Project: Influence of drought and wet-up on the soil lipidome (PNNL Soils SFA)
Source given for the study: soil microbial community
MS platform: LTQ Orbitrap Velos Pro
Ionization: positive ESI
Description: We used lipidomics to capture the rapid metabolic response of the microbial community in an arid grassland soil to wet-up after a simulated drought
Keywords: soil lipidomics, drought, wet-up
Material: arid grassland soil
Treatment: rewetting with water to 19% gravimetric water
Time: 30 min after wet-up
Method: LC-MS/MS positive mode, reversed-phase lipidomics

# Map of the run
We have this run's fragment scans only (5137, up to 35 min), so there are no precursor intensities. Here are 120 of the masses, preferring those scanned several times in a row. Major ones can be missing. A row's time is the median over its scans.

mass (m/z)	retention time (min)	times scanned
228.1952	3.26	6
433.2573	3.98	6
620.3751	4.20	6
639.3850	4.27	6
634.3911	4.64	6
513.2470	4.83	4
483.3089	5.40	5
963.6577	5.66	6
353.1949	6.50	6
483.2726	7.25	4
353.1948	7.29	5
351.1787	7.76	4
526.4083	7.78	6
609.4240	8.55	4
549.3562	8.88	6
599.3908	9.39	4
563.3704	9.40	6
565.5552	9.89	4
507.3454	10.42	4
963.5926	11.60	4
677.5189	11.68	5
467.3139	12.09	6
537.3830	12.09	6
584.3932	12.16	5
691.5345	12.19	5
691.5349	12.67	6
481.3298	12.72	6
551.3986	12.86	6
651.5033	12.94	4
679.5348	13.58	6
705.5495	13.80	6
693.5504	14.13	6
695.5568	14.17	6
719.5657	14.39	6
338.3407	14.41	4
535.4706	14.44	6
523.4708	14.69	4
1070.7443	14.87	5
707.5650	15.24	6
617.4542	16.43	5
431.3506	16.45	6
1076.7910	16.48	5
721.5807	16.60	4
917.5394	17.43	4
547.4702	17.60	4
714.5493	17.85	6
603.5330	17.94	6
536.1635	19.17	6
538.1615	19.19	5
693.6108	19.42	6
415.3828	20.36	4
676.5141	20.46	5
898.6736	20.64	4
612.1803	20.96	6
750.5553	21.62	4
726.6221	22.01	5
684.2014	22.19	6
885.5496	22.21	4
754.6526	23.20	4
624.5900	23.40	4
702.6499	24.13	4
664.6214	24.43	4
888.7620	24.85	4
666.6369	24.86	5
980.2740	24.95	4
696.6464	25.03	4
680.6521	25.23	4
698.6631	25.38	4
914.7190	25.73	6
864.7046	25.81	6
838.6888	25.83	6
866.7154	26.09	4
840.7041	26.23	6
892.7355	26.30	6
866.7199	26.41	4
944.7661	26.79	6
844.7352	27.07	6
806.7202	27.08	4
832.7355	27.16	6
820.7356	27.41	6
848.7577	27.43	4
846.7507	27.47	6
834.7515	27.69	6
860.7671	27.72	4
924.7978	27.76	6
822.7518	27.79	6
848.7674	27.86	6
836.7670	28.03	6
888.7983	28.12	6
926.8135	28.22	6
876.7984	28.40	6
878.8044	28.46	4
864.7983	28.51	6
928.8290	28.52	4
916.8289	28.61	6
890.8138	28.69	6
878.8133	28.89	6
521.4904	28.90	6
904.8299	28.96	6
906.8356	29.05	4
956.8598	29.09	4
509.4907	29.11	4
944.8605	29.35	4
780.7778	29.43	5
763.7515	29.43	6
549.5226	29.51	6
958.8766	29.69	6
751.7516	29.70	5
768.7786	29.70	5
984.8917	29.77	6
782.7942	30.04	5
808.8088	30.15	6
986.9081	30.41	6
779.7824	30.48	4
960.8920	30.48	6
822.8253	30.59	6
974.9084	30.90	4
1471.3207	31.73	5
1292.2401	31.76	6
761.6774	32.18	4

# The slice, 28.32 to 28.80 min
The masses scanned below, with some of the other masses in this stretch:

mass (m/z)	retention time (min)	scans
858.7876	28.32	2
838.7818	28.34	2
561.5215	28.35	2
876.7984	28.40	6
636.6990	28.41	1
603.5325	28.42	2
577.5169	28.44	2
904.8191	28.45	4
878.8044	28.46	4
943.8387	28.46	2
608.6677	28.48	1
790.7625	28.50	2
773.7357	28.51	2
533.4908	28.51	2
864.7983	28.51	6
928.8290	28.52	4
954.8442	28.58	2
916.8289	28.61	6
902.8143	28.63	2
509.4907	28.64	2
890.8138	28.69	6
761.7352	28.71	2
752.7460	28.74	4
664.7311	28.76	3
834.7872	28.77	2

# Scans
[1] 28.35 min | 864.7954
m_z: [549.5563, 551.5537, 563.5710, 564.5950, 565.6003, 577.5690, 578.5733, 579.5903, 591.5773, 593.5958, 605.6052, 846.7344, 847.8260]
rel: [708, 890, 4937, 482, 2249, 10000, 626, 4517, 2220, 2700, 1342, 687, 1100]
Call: Ion formula C54H106NO6+; adduct and structure open. A better scan would help confirm this.

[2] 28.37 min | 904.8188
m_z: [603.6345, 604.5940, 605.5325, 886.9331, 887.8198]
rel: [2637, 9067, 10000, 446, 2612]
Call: Ion formula C57H108NO6+; adduct and structure open. What was isolated is the M+2 isotope of that ion.

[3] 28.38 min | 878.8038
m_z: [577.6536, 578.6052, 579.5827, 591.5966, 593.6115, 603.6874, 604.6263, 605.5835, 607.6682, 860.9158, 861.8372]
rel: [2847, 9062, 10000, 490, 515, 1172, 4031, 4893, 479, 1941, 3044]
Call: Tentative composition C55H106NO6+. What was isolated is the M+2 isotope of that ion.

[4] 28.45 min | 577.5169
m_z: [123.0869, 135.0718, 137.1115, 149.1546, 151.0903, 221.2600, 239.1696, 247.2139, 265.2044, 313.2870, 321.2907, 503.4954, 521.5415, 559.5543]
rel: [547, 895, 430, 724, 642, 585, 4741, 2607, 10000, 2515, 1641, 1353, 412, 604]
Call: Ion formula C37H69O4+; adduct and structure open. A better scan would help confirm this.

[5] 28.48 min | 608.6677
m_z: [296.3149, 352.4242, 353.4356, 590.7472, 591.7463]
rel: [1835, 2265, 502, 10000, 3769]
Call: Likely inorganic or metal-containing ion. A better scan would help confirm this.

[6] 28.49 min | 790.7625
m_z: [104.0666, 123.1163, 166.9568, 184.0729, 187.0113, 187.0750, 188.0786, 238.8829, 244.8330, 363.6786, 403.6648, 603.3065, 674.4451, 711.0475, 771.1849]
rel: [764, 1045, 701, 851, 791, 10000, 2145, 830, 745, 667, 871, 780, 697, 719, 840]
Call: Tentative composition C51H100NO4+. A better scan would help confirm this.

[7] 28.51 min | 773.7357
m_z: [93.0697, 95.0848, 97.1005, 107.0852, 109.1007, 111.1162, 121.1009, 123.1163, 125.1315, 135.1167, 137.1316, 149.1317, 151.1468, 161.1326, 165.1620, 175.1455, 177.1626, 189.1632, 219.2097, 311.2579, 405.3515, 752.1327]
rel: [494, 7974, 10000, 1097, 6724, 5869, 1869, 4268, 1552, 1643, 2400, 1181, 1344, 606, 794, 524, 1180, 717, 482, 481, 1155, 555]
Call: Tentative composition C51H97O4+.
Annotated peaks:
m/z 93.0697 C7H9+
m/z 95.0848 C7H11+
m/z 97.1005 C7H13+
m/z 107.0852 C8H11+
m/z 109.1007 C8H13+
m/z 111.1162 C8H15+
m/z 121.1009 C9H13+
m/z 123.1163 C9H15+
m/z 125.1315 C9H17+
m/z 135.1167 C10H15+
m/z 137.1316 C10H17+
m/z 149.1317 C11H17+
m/z 151.1468 C11H19+
m/z 161.1326 C12H17+
m/z 177.1626 C13H21+
m/z 189.1632 C14H21+
m/z 219.2097 C16H27+
m/z 311.2579 C19H35O3+
m/z 405.3515 C30H45+

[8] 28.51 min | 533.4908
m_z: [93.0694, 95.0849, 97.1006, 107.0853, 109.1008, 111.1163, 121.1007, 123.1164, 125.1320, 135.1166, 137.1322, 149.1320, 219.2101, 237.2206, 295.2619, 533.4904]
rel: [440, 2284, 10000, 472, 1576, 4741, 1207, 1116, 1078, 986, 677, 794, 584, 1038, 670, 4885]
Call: Tentative composition C35H65O3+.
Annotated peaks:
m/z 93.0694 C7H9+
m/z 95.0849 C7H11+
m/z 97.1006 C7H13+
m/z 107.0853 C8H11+
m/z 109.1008 C8H13+
m/z 111.1163 C8H15+
m/z 121.1007 C9H13+
m/z 123.1164 C9H15+
m/z 125.1320 C9H17+
m/z 135.1166 C10H15+
m/z 137.1322 C10H17+
m/z 149.1320 C11H17+
m/z 219.2101 C16H27+
m/z 237.2206 C16H29O+
m/z 295.2619 C19H35O2+
m/z 533.4904 precursor

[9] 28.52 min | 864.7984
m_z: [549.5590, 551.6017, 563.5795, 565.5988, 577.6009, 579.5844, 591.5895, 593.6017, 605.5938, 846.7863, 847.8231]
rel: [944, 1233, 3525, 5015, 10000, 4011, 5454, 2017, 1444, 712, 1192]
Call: Tentative composition C54H106NO6+.

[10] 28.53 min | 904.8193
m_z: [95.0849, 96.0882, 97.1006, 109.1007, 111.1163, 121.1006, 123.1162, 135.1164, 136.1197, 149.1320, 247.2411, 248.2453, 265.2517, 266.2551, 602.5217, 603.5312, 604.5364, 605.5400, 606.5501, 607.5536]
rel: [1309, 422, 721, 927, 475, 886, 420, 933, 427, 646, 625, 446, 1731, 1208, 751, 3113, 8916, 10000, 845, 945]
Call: Tentative composition C57H108NO6+. What was isolated is the M+2 isotope of that ion.

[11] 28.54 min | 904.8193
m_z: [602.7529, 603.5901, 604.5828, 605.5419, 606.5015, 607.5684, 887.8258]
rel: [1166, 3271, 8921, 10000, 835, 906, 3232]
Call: Tentative composition C57H108NO6+. What was isolated is the M+2 isotope of that ion.

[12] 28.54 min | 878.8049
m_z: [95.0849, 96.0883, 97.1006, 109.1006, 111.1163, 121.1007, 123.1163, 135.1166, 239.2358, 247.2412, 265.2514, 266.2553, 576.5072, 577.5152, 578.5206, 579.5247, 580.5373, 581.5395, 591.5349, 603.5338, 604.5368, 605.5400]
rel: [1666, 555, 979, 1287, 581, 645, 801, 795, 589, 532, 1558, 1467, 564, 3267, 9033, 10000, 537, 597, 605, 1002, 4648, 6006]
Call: Tentative composition C55H106NO6+. What was isolated is the M+2 isotope of that ion.

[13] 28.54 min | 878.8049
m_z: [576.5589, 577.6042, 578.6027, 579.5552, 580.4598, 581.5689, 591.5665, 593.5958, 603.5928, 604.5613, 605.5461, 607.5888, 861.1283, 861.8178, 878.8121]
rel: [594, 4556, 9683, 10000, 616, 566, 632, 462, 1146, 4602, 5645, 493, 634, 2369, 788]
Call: Tentative composition C55H106NO6+. What was isolated is the M+2 isotope of that ion.

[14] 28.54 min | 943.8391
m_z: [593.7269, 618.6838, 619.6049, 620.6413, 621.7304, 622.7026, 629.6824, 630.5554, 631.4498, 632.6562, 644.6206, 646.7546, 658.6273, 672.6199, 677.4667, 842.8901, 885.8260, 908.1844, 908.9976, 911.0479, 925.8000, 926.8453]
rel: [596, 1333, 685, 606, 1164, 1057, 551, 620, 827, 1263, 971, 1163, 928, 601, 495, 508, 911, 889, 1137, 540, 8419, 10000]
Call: Tentative composition C59H111N2O6+. This ion alone may not settle the call.

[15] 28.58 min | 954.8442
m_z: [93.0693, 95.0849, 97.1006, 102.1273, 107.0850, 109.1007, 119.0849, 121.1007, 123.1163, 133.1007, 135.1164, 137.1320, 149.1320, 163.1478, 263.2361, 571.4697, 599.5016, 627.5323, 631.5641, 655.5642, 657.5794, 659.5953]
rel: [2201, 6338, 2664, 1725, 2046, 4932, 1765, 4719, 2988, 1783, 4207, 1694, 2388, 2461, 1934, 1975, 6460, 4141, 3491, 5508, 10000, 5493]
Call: Ion formula C61H112NO6+; adduct and structure open. Likely class: Glycerolipids.
Annotated peaks:
m/z 93.0693 C7H9+
m/z 95.0849 C7H11+
m/z 97.1006 C7H13+
m/z 107.0850 C8H11+
m/z 109.1007 C8H13+
m/z 119.0849 C9H11+
m/z 121.1007 C9H13+
m/z 123.1163 C9H15+
m/z 133.1007 C10H13+
m/z 135.1164 C10H15+
m/z 137.1320 C10H17+
m/z 149.1320 C11H17+
m/z 163.1478 C12H19+
m/z 263.2361 C18H31O+
m/z 571.4697 C37H63O4+
m/z 599.5016 C39H67O4+
m/z 627.5323 C41H71O4+
m/z 631.5641 C41H75O4+
m/z 655.5642 C43H75O4+
m/z 657.5794 C43H77O4+
m/z 659.5953 C43H79O4+

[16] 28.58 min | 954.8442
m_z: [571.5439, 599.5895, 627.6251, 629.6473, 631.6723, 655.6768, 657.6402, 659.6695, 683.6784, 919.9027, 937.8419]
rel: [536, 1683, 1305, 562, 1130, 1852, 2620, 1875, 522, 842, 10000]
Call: Tentative composition C61H112NO6+. Likely class: Glycerolipids.
Annotated peaks:
m/z 571.5439 C39H71O2+
m/z 627.6251 C40H83O4+
m/z 631.6723 C44H87O+
m/z 659.6695 C45H87O2+
m/z 937.8419 C61H111NO5+•

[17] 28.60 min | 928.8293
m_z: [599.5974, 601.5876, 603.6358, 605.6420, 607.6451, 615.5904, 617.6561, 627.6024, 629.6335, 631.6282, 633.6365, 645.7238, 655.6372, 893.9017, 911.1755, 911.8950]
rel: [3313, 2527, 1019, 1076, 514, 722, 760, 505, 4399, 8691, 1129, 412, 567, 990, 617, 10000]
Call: Ion formula C59H110NO6+; adduct and structure open.

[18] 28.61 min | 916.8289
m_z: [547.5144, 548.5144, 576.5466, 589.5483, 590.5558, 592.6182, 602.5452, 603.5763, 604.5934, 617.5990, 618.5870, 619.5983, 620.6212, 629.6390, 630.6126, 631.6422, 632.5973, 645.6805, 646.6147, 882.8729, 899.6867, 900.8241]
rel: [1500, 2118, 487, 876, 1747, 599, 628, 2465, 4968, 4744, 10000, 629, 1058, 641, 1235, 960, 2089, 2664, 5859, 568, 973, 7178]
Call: Tentative composition C58H110NO6+.

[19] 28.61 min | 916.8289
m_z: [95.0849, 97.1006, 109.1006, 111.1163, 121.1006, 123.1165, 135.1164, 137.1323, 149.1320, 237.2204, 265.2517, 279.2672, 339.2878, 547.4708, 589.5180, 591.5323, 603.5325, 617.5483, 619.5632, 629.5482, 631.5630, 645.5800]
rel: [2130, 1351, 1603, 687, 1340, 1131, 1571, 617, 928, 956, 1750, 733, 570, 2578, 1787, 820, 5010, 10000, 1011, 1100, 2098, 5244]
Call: [M+NH4]+ of TG 55:3, C58H106O6 (rule-based lipid annotation). Sum composition; the individual chains are not resolved.
Annotated peaks:
m/z 95.0849 C7H11+
m/z 97.1006 C7H13+
m/z 109.1006 C8H13+
m/z 111.1163 C8H15+
m/z 121.1006 C9H13+
m/z 123.1165 C9H15+
m/z 135.1164 C10H15+
m/z 137.1323 C10H17+
m/z 149.1320 C11H17+
m/z 237.2204 C16H29O+
m/z 265.2517 C18H33O+
m/z 279.2672 C19H35O+
m/z 339.2878 C21H39O3+
m/z 547.4708 C35H63O4+
m/z 589.5180 C38H69O4+
m/z 591.5323 C38H71O4+
m/z 603.5325 C39H71O4+
m/z 617.5483 C40H73O4+
m/z 619.5632 C40H75O4+
m/z 629.5482 C41H73O4+
m/z 631.5630 C41H75O4+
m/z 645.5800 C42H77O4+

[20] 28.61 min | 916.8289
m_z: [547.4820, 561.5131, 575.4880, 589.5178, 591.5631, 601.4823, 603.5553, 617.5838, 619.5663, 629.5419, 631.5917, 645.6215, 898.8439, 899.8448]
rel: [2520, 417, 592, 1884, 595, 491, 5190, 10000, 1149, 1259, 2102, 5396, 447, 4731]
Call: Ion C58H110NO6+, likely [M+NH4]+ of C58H106O6; structure open. Likely class: Glycerolipids.
Annotated peaks:
m/z 589.5178 C38H69O4+
m/z 603.5553 C36H75O6+
m/z 617.5838 C41H77O3+
m/z 619.5663 C40H75O4+

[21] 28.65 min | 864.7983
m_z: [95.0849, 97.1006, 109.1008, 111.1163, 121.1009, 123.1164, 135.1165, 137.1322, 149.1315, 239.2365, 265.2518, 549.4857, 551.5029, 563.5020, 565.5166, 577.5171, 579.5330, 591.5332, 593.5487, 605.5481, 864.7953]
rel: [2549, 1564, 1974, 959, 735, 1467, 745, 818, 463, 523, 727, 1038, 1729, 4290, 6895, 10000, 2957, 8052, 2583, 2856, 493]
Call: [M+NH4]+ of TG 51:1, C54H102O6 (rule-based lipid annotation).
Annotated peaks:
m/z 95.0849 C7H11+
m/z 97.1006 C7H13+
m/z 109.1008 C8H13+
m/z 111.1163 C8H15+
m/z 121.1009 C9H13+
m/z 123.1164 C9H15+
m/z 135.1165 C10H15+
m/z 137.1322 C10H17+
m/z 149.1315 C11H17+
m/z 239.2365 C16H31O+
m/z 265.2518 C18H33O+
m/z 549.4857 C35H65O4+
m/z 551.5029 C35H67O4+
m/z 563.5020 C36H67O4+
m/z 565.5166 C36H69O4+
m/z 577.5171 C37H69O4+
m/z 579.5330 C37H71O4+
m/z 591.5332 C38H71O4+
m/z 593.5487 C38H73O4+
m/z 605.5481 C39H73O4+
m/z 864.7953 precursor

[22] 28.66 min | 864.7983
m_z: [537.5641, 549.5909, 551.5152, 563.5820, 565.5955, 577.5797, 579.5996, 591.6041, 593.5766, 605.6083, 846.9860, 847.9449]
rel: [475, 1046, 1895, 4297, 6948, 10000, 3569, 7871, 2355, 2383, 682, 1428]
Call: Tentative composition C54H106NO6+.

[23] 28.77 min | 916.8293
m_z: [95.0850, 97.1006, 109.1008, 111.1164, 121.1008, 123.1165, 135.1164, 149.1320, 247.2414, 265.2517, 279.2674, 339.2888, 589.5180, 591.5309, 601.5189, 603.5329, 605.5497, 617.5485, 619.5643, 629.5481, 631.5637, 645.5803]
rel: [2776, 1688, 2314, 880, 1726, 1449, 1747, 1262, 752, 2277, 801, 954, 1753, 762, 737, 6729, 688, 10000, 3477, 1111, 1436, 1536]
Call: Lipid: TG 55:3 (C58H106O6, [M+NH4]+).
Annotated peaks:
m/z 95.0850 C7H11+
m/z 97.1006 C7H13+
m/z 109.1008 C8H13+
m/z 111.1164 C8H15+
m/z 121.1008 C9H13+
m/z 123.1165 C9H15+
m/z 135.1164 C10H15+
m/z 149.1320 C11H17+
m/z 247.2414 C18H31+
m/z 265.2517 C18H33O+
m/z 279.2674 C19H35O+
m/z 339.2888 C21H39O3+
m/z 589.5180 C38H69O4+
m/z 591.5309 C38H71O4+
m/z 601.5189 C39H69O4+
m/z 603.5329 C39H71O4+
m/z 605.5497 C39H73O4+
m/z 617.5485 C40H73O4+
m/z 619.5643 C40H75O4+
m/z 629.5481 C41H73O4+
m/z 631.5637 C41H75O4+
m/z 645.5803 C42H77O4+

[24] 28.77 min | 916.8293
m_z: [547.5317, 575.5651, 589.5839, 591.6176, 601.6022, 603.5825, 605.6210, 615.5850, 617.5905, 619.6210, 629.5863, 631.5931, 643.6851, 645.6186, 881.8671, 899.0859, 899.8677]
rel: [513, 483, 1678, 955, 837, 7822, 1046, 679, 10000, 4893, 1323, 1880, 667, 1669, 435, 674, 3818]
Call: Tentative composition C58H110NO6+.

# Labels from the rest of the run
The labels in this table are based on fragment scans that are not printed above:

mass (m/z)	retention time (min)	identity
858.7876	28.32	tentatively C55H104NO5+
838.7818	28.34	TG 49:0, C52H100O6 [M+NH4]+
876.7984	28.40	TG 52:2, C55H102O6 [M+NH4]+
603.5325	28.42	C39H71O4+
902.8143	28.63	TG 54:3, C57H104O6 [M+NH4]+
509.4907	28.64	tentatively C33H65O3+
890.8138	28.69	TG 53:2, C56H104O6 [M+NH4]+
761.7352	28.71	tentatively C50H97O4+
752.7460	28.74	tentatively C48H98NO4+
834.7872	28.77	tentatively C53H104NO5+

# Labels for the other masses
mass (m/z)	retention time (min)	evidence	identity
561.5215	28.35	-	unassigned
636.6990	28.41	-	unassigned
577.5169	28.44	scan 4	probably C37H69O4+
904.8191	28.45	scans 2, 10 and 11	perhaps an isotope peak of C57H108NO6+
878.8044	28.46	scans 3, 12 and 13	perhaps an isotope peak of C55H106NO6+
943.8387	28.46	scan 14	tentatively C59H111N2O6+
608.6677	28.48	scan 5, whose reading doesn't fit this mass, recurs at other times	unassigned (perhaps background, or a peak's tail)
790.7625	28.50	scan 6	tentatively C51H100NO4+
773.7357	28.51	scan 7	tentatively C51H97O4+
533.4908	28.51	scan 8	tentatively C35H65O3+
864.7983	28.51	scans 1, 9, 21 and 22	TG 51:1, C54H102O6 [M+NH4]+
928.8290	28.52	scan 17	probably C59H110NO6+
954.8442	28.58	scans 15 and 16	C61H112NO6+
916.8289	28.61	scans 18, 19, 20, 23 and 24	TG 55:3, C58H106O6 [M+NH4]+
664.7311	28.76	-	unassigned